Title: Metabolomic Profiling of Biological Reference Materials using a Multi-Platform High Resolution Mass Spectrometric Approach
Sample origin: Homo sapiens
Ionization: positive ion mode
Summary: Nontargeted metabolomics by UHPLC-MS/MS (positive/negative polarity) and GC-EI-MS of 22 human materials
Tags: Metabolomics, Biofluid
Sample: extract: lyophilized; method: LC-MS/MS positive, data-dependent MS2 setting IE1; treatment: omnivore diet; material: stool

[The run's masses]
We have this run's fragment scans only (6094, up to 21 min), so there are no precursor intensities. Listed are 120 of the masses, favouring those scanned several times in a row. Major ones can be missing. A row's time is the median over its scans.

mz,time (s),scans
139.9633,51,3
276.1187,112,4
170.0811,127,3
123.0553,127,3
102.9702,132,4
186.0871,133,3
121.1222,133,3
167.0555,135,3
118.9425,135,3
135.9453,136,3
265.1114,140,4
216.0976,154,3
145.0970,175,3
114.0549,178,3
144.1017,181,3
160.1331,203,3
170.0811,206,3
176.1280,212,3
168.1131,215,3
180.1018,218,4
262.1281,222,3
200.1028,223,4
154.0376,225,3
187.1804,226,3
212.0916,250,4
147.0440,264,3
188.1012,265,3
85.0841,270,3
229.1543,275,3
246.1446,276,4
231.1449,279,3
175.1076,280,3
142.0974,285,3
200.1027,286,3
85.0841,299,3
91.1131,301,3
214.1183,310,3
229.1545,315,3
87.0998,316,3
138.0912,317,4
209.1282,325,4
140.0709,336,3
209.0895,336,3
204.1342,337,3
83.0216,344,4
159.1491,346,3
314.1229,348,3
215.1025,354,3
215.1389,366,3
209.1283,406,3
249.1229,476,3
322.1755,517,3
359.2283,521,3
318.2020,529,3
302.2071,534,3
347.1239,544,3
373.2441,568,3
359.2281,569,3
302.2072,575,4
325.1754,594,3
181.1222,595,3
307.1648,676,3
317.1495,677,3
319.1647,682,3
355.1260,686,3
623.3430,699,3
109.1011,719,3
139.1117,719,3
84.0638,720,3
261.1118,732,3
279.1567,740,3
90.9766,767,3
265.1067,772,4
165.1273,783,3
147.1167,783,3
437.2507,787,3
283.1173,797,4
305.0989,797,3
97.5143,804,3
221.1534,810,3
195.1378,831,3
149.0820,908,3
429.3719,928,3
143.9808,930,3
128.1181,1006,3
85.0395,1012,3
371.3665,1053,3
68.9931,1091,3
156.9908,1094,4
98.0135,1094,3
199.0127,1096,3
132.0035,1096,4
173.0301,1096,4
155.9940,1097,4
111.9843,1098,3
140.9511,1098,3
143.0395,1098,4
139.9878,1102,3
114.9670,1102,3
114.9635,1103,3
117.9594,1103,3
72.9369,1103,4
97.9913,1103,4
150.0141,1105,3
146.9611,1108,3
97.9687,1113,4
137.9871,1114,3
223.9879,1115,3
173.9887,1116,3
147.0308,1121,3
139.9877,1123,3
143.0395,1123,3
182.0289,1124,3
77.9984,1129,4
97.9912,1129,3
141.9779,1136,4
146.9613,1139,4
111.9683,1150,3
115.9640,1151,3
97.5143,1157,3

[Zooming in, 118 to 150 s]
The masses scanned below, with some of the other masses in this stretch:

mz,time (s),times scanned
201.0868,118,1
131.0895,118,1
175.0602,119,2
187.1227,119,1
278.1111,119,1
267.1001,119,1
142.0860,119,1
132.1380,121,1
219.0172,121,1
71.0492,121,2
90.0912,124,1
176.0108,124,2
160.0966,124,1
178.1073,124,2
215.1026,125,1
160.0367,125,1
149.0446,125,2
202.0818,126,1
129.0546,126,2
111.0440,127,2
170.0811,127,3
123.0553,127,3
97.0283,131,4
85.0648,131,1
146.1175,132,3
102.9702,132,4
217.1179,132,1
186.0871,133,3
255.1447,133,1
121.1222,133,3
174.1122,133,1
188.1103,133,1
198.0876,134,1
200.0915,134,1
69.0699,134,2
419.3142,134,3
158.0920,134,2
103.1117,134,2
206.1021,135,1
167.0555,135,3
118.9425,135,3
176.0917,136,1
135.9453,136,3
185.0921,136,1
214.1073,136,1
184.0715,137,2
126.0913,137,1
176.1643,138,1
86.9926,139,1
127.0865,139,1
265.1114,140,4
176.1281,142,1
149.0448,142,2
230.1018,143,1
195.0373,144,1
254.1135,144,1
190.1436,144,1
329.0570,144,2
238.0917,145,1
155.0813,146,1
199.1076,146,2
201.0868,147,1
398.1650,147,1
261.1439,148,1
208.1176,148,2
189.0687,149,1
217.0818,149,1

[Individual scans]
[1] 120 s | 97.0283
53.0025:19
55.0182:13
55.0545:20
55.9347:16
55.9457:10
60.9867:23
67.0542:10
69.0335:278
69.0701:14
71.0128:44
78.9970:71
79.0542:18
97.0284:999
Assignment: Tentative composition C5H5O2+.
Candidates for C5H4O2 [M+H]+, with the chance of each:
  0.11 4-Pyrone, O=c1ccocc1
  0.05 Furfural, O=Cc1ccco1
  0.84 not listed
Fragment ions:
  53.0025: C3HO+ loss of C2H4O
  55.0182: C3H3O+ loss of C2H2O
  69.0335: C4H5O+ loss of CO
  71.0128: C3H3O2+ loss of C2H2
  97.0284: C5H5O2+ (precursor)

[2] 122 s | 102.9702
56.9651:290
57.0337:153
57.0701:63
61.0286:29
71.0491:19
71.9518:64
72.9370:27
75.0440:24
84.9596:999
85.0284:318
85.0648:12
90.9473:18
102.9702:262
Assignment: Likely inorganic or metal-containing ion. This scan alone may not settle the call.

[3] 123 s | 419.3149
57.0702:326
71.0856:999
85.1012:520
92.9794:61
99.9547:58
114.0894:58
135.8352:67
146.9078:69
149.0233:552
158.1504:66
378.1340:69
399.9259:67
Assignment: Ion C26H43O4+, likely [M+H]+ of C26H42O4; structure open.
Fragment ions:
  57.0702: C4H9+
  71.0856: C5H11+
  85.1012: C6H13+
  149.0233: C8H5O3+

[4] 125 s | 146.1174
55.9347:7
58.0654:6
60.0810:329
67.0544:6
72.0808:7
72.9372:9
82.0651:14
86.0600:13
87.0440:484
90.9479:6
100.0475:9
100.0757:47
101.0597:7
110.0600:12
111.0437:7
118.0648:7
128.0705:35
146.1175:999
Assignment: The ion is C7H16NO2+.
Candidates for C7H16NO2 [M]+, with the chance of each:
  0.41 Acetylcholine, CC(=O)OCC[N+](C)(C)C
  0.13 Deoxycarnitine, C[N+](C)(C)CCCC(=O)O
  0.46 not listed
Fragment ions:
  60.0810: C3H10N+ loss of C4H6O2
  87.0440: C4H7O2+ loss of C3H9N
  100.0757: C5H10NO+ loss of C2H6O
  146.1175: C7H16NO2+ (precursor)

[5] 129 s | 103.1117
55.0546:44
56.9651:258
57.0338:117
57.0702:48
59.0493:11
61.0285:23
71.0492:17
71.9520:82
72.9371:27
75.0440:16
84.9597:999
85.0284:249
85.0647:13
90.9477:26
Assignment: Ion C6H15O+, likely [M+H]+ of C6H14O; structure open. Some main peaks are unassigned, so the spectrum may be mixed.

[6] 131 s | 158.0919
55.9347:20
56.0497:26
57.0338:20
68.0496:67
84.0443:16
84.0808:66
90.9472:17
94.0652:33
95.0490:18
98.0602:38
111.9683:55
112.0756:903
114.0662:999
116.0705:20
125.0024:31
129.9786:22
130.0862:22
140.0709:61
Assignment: Tentative composition C6H12N3O2+.
Fragment ions:
  68.0496: C4H6N+ loss of C2H6N2O2
  84.0808: C5H10N+ loss of CH2N2O2
  114.0662: C4H8N3O+ loss of C2H4O

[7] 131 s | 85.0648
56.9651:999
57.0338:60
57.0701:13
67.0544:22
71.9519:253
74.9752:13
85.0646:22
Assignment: Ion C5H9O+, likely [M+H]+ of C5H8O; structure open. Some main peaks are unassigned, so the spectrum may be mixed.

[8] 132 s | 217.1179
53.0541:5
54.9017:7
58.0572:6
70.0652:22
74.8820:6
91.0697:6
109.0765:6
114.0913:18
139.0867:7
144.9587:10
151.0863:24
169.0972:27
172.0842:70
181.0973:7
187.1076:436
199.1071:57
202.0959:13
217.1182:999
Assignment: Ion C9H17N2O4+, likely [M+H]+ of C9H16N2O4; structure open.
Candidates for C9H16N2O4 [M+H]+, with the chance of each:
  0.11 COC1=C(NCO)CC(O)(CO)CC1=N (in silico)
  0.89 not listed
Fragment ions:
  70.0652: C4H8N+
  114.0913: C6H12NO+
  151.0863: C8H11N2O+
  169.0972: C8H13N2O2+ loss of CH4O2
  187.1076: C8H15N2O3+ loss of CH2O
  199.1071: C9H15N2O3+ loss of H2O
  217.1182: C9H17N2O4+ (precursor)

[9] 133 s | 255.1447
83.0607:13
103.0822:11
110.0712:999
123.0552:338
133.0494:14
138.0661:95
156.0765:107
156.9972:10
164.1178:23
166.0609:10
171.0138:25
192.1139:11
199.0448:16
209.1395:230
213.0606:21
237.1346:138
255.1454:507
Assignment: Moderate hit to histidyl-dl-valine, CC(C)C(NC(=O)C(N)Cc1c[nH]cn1)C(=O)O; C11H18N4O3 as [M+H]+. The formula is firmer than the structure.
Fragment ions:
  83.0607: C4H7N2+
  110.0712: C5H8N3+
  138.0661: C6H8N3O+
  156.0765: C6H10N3O2+ loss of C5H9NO
  164.1178: C9H14N3+ loss of C2H5NO3
  166.0609: C7H8N3O2+ loss of C4H11NO
  192.1139: C10H14N3O+ loss of CH5NO2
  209.1395: C10H17N4O+ loss of CH2O2
  237.1346: C11H17N4O2+ loss of H2O
  255.1454: C11H19N4O3+ (precursor)

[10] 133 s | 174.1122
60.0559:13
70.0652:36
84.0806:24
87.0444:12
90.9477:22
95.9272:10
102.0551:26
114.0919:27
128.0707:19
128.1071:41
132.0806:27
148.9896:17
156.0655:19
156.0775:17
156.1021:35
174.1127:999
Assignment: Ion C8H16NO3+, likely [M+H]+ of C8H15NO3; structure open.
Fragment ions:
  70.0652: C4H8N+
  84.0806: C5H10N+ loss of C3H6O3
  87.0444: C4H7O2+ loss of C4H9NO
  102.0551: C4H8NO2+ loss of C4H8O
  114.0919: C6H12NO+ loss of C2H4O2
  128.0707: C6H10NO2+ loss of C2H6O
  128.1071: C7H14NO+ loss of CH2O2
  156.1021: C8H14NO2+ loss of H2O
  174.1127: C8H16NO3+ (precursor)

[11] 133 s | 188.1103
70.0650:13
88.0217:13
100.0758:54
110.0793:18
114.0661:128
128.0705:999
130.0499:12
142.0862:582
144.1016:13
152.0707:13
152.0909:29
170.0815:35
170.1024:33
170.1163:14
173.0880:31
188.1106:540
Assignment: Low-mass fragments fit 100.0758 C5H10NO+.

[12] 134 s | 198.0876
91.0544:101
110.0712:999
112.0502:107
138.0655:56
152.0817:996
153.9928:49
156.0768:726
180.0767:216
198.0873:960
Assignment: [M+H]+ of C8H11N3O3: N-Acetylhistidine, CC(=O)NC(Cc1cnc[nH]1)C(=O)O. Class: Carboxylic acids and derivatives.
Candidates for C8H11N3O3 [M+H]+, with the chance of each:
  0.93 N-Acetylhistidine, CC(=O)NC(Cc1cnc[nH]1)C(=O)O
  0.07 not listed
Fragment ions:
  91.0544: C7H7+
  110.0712: C5H8N3+ histidine immonium
  112.0502: C4H6N3O+ loss of C4H6O2
  138.0655: C6H8N3O+ loss of C2H4O2
  152.0817: C7H10N3O+ loss of CH2O2
  156.0768: C6H10N3O2+ loss of C2H2O
  180.0767: C8H10N3O2+ loss of H2O
  198.0873: C8H12N3O3+ (precursor)

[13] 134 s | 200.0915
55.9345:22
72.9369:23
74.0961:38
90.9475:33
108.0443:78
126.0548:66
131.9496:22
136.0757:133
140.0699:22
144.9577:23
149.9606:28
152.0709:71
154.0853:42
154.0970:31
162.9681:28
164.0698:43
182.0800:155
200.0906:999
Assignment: The ion is C9H14NO4+. This scan alone may not settle the call.

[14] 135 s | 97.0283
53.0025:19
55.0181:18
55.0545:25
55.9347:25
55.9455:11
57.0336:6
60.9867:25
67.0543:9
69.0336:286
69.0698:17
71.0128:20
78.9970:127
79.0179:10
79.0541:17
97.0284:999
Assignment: Tentative composition C5H5O2+. Possibly formed in the source.
Fragment ions:
  53.0025: C3HO+ loss of C2H4O
  55.0181: C3H3O+ loss of C2H2O
  69.0336: C4H5O+ loss of CO
  71.0128: C3H3O2+ loss of C2H2
  97.0284: C5H5O2+ (precursor)

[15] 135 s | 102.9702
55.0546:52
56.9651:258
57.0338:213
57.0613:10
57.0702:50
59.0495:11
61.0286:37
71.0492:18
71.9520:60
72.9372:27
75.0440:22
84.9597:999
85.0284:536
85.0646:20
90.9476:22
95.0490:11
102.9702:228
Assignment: Likely inorganic or metal-containing ion. This scan alone may not settle the call.

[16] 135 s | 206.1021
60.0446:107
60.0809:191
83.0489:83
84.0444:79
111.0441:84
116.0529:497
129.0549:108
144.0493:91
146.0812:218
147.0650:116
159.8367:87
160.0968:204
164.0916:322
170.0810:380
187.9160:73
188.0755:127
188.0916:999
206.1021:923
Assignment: The ion is C8H16NO5+.
Candidates, with the chance of each:
  0.25 1-Deoxy-N-acetylglucosamine, CC(=O)NC1COC(CO)C(O)C1O as [M+H]+
  0.10 N-(1,3,4,5,6-pentahydroxyhexan-2-yl)acetamide, CC(=O)NC(CO)C(O)C(O)C(O)CO as [M+H-H2O]+
  0.05 2-(Acetylamino)-2,6-Dideoxy-Alpha-Galactopyranose, CC(=O)NC1C(O)OC(C)C(O)C1O as [M+H]+
  0.60 not listed
Fragment ions:
  60.0446: C2H6NO+
  60.0809: C3H10N+
  83.0489: C5H7O+
  84.0444: C4H6NO+
  111.0441: C6H7O2+
  129.0549: C6H9O3+ loss of C2H7NO2
  146.0812: C6H12NO3+ loss of C2H4O2
  147.0650: C6H11O4+ loss of C2H5NO
  160.0968: C7H14NO3+ loss of CH2O2
  164.0916: C6H14NO4+ loss of C2H2O
  170.0810: C8H12NO3+ loss of 2 H2O
  188.0916: C8H14NO4+ loss of H2O
  206.1021: C8H16NO5+ (precursor)

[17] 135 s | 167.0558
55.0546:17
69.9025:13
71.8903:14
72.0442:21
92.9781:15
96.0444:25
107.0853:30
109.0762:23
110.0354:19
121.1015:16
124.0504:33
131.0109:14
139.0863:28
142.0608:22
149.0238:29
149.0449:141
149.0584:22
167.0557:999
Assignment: Tentative composition C6H7N4O2+.
Fragment ions:
  55.0546: C4H7+
  72.0442: C3H6NO+ loss of C3HN3O
  96.0444: C5H6NO+ loss of CHN3O
  110.0354: C4H4N3O+ loss of C2H3NO
  124.0504: C5H6N3O+ loss of HNCO
  149.0449: C6H5N4O+ loss of H2O
  167.0557: C6H7N4O2+ (precursor)

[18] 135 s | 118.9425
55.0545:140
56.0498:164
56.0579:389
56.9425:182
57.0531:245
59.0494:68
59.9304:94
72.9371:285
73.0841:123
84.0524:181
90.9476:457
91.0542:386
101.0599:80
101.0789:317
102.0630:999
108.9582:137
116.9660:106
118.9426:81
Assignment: Likely inorganic or metal-containing ion. This scan alone may not settle the call.

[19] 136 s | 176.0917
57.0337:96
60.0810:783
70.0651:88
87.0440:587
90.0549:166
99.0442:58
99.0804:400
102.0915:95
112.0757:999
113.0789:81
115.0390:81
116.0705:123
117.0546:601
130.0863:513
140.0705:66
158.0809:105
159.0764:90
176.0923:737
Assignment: Ion C7H14NO4+, likely [M+H]+ of C7H13NO4; structure open.
Candidates for C7H13NO4 [M+H]+, with the chance of each:
  0.22 CC(CC(=O)O)NC(C)C(=O)O
  0.05 2-aminoheptanedioic acid, NC(CCCCC(=O)O)C(=O)O
  0.04 4-(1-carboxyethylamino)butanoic acid, CC(NCCCC(=O)O)C(=O)O
  0.69 not listed
Fragment ions:
  57.0337: C3H5O+
  60.0810: C3H10N+
  70.0651: C4H8N+
  87.0440: C4H7O2+ loss of C3H7NO2
  90.0549: C3H8NO2+ loss of C4H6O2
  99.0442: C5H7O2+ loss of C2H7NO2
  99.0804: C6H11O+ loss of CH3NO3
  102.0915: C5H12NO+ loss of C2H2O3
  112.0757: C6H10NO+ loss of CH2O2 + H2O
  115.0390: C5H7O3+ loss of C2H7NO
  116.0705: C5H10NO2+ loss of C2H4O2
  117.0546: C5H9O3+ loss of C2H5NO
  130.0863: C6H12NO2+ loss of CH2O2
  140.0705: C7H10NO2+ loss of 2 H2O
  158.0809: C7H12NO3+ loss of H2O
  176.0923: C7H14NO4+ (precursor)

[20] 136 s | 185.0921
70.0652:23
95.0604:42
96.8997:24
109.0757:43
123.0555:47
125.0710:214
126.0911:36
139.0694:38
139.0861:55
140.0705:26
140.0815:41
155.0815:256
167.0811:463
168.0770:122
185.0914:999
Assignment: Tentative composition C8H13N2O3+. Another ion of the same compound would help confirm this.
Fragment ions:
  70.0652: C4H8N+
  95.0604: C5H7N2+ loss of C3H6O3
  109.0757: C6H9N2+ loss of C2H4O3
  123.0555: C6H7N2O+ loss of C2H6O2
  125.0710: C6H9N2O+ loss of C2H4O2
  126.0911: C7H12NO+ loss of CHNO2
  139.0861: C7H11N2O+ loss of CH2O2
  140.0705: C7H10NO2+ loss of CH3NO
  155.0815: C7H11N2O2+ loss of CH2O
  167.0811: C8H11N2O2+ loss of H2O
  185.0914: C8H13N2O3+ (precursor)

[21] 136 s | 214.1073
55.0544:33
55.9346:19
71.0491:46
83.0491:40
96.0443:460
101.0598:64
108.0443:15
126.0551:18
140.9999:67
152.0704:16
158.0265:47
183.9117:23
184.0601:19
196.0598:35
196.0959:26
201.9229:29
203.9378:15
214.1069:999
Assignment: Ion C10H16NO4+, likely [M+H]+ of C10H15NO4; structure open.
Fragment ions:
  55.0544: C4H7+
  71.0491: C4H7O+
  83.0491: C5H7O+
  96.0443: C5H6NO+
  101.0598: C5H9O2+
  184.0601: C8H10NO4+ loss of C2H6
  196.0959: C10H14NO3+ loss of H2O
  214.1069: C10H16NO4+ (precursor)

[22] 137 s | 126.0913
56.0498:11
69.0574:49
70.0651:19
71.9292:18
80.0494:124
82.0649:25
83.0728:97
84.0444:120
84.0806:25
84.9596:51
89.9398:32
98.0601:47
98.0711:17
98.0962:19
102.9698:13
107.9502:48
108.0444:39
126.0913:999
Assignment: The ion is C7H12NO+.
Fragment ions:
  56.0498: C3H6N+ loss of C4H6O
  70.0651: C4H8N+ loss of C3H4O
  80.0494: C5H6N+ loss of C2H6O
  82.0649: C5H8N+ loss of C2H4O
  84.0444: C4H6NO+ loss of C3H6
  84.0806: C5H10N+ loss of C2H2O
  98.0601: C5H8NO+ loss of C2H4
  98.0962: C6H12N+ loss of CO
  126.0913: C7H12NO+ (precursor)

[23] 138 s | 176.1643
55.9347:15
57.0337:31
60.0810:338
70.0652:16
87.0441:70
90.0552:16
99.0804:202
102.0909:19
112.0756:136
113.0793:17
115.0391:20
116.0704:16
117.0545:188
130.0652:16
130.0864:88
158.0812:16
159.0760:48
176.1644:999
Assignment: The ion is C9H22NO2+.
Candidates for C9H22NO2 [M]+, with the chance of each:
  0.07 CCC(O)CC(O)C[N+](C)(C)C (in silico)
  0.03 CCCC(O)C(O)C[N+](C)(C)C (in silico)
  0.90 not listed
Fragment ions:
  57.0337: C3H5O+
  60.0810: C3H10N+
  70.0652: C4H8N+
  87.0441: C4H7O2+
  90.0552: C3H8NO2+ loss of C6H14
  99.0804: C6H11O+
  102.0909: C5H12NO+ loss of C4H10O
  176.1644: C9H22NO2+ (precursor)

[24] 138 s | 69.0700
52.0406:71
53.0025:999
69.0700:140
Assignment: Tentative composition C5H9+. This scan alone may not settle the call.

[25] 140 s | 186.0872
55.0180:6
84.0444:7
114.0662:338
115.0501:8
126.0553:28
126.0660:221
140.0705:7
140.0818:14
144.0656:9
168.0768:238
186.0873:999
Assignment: Ion C7H12N3O3+, likely [M+H]+ of C7H11N3O3; structure open.
Candidates for C7H11N3O3 [M+H]+, with the chance of each:
  0.09 CN1CC(=O)NC1=NCCC(=O)O
  0.05 3-(2-amino-6-oxo-4,5-dihydropyrimidin-3-yl)propanoic acid, NC1=NC(=O)CCN1CCC(=O)O
  0.86 not listed
Fragment ions:
  114.0662: C4H8N3O+ loss of C3H4O2
  126.0553: C6H8NO2+ loss of CH4N2O
  126.0660: C5H8N3O+ loss of C2H4O2
  140.0818: C6H10N3O+ loss of CH2O2
  168.0768: C7H10N3O2+ loss of H2O
  186.0873: C7H12N3O3+ (precursor)

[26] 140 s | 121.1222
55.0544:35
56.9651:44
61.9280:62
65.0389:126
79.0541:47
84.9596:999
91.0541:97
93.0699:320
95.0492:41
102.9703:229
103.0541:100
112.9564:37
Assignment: The ion is C6H17O2+. Another ion of the same compound would help confirm this. Some main peaks are unassigned, so the spectrum may be mixed.

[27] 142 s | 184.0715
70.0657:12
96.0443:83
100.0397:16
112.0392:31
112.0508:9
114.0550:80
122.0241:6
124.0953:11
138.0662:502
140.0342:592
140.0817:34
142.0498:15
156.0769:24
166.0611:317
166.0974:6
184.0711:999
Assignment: Ion C7H10N3O3+, likely [M+H]+ of C7H9N3O3; structure open.
Fragment ions:
  96.0443: C5H6NO+ loss of C2H4N2O2
  112.0392: C5H6NO2+ loss of C2H4N2O
  114.0550: C5H8NO2+ loss of C2H2N2O
  138.0662: C6H8N3O+ loss of CH2O2
  140.0342: C6H6NO3+ loss of CH4N2
  140.0817: C6H10N3O+ loss of CO2
  156.0769: C6H10N3O2+ loss of CO
  166.0611: C7H8N3O2+ loss of H2O
  184.0711: C7H10N3O3+ (precursor)

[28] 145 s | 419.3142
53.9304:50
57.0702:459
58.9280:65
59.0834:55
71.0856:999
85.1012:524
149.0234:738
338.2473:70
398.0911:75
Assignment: Ion C26H43O4+, likely [M+H]+ of C26H42O4; structure open.
Fragment ions:
  57.0702: C4H9+
  71.0856: C5H11+
  85.1012: C6H13+
  149.0234: C8H5O3+

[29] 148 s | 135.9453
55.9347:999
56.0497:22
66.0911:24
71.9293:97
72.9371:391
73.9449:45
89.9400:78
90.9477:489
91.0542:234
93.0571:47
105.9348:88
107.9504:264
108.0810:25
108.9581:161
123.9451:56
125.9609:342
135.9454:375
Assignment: Likely inorganic or metal-containing ion.

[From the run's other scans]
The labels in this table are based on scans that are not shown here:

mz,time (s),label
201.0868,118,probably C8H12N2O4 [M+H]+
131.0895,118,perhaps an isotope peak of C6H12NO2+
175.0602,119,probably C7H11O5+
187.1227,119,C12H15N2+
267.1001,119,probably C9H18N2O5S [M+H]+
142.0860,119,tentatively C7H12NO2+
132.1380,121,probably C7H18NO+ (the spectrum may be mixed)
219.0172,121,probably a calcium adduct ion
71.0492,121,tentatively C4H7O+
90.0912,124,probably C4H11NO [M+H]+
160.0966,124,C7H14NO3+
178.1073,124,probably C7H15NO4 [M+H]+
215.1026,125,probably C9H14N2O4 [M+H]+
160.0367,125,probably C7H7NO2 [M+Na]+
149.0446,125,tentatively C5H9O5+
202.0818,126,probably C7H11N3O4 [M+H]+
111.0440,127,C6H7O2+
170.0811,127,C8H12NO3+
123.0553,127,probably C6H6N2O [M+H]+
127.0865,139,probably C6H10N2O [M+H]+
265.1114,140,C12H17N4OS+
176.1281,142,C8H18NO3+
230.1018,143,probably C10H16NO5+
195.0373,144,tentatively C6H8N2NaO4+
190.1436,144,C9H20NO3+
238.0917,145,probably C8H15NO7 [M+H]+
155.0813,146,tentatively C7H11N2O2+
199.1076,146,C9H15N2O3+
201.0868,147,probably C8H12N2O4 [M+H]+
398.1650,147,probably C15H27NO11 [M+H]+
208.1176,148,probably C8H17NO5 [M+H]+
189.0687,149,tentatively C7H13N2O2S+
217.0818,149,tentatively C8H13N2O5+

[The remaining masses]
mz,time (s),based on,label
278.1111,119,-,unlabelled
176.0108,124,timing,probably [M+K]+ of the molecule that gives 160.0367 (C7H7NO2)
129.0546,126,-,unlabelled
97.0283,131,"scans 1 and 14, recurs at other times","tentatively C5H5O2+ (perhaps background, or a peak's tail)"
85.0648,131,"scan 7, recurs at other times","probably C5H8O [M+H]+ (the spectrum may be mixed) (perhaps background, or a peak's tail)"
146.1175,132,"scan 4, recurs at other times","C7H16NO2+ (perhaps background, or a peak's tail)"
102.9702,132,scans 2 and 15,probably an inorganic or metal-containing ion
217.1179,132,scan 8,probably C9H16N2O4 [M+H]+
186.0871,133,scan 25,probably C7H11N3O3 [M+H]+
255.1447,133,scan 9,"tentatively histidyl-dl-valine or an isomer, C11H18N4O3 [M+H]+"
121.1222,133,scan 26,probably C6H17O2+ (the spectrum may be mixed)
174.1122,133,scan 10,probably C8H15NO3 [M+H]+
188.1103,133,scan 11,unlabelled
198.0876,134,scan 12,"N-Acetylhistidine, C8H11N3O3 [M+H]+"
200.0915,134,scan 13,probably C9H14NO4+
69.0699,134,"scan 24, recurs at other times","tentatively C5H9+ (perhaps background, or a peak's tail)"
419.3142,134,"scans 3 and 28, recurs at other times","probably C26H42O4 [M+H]+ (perhaps background, or a peak's tail)"
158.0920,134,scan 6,tentatively C6H12N3O2+
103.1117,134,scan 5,probably C6H14O [M+H]+ (the spectrum may be mixed)
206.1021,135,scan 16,C8H16NO5+
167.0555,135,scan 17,tentatively C6H7N4O2+
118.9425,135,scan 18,probably an inorganic or metal-containing ion
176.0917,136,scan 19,probably C7H13NO4 [M+H]+
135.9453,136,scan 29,probably an inorganic or metal-containing ion
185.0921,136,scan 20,tentatively C8H13N2O3+
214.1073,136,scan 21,probably C10H15NO4 [M+H]+
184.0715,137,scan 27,probably C7H9N3O3 [M+H]+
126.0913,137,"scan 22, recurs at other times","C7H12NO+ (perhaps background, or a peak's tail)"
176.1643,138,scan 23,C9H22NO2+
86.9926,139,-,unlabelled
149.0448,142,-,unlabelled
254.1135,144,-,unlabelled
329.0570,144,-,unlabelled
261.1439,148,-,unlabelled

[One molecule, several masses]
- At 125 s, 2 masses probably come from one molecule, C7H7NO2: 160.0367 [M+Na]+ and 176.0108 [M+K]+.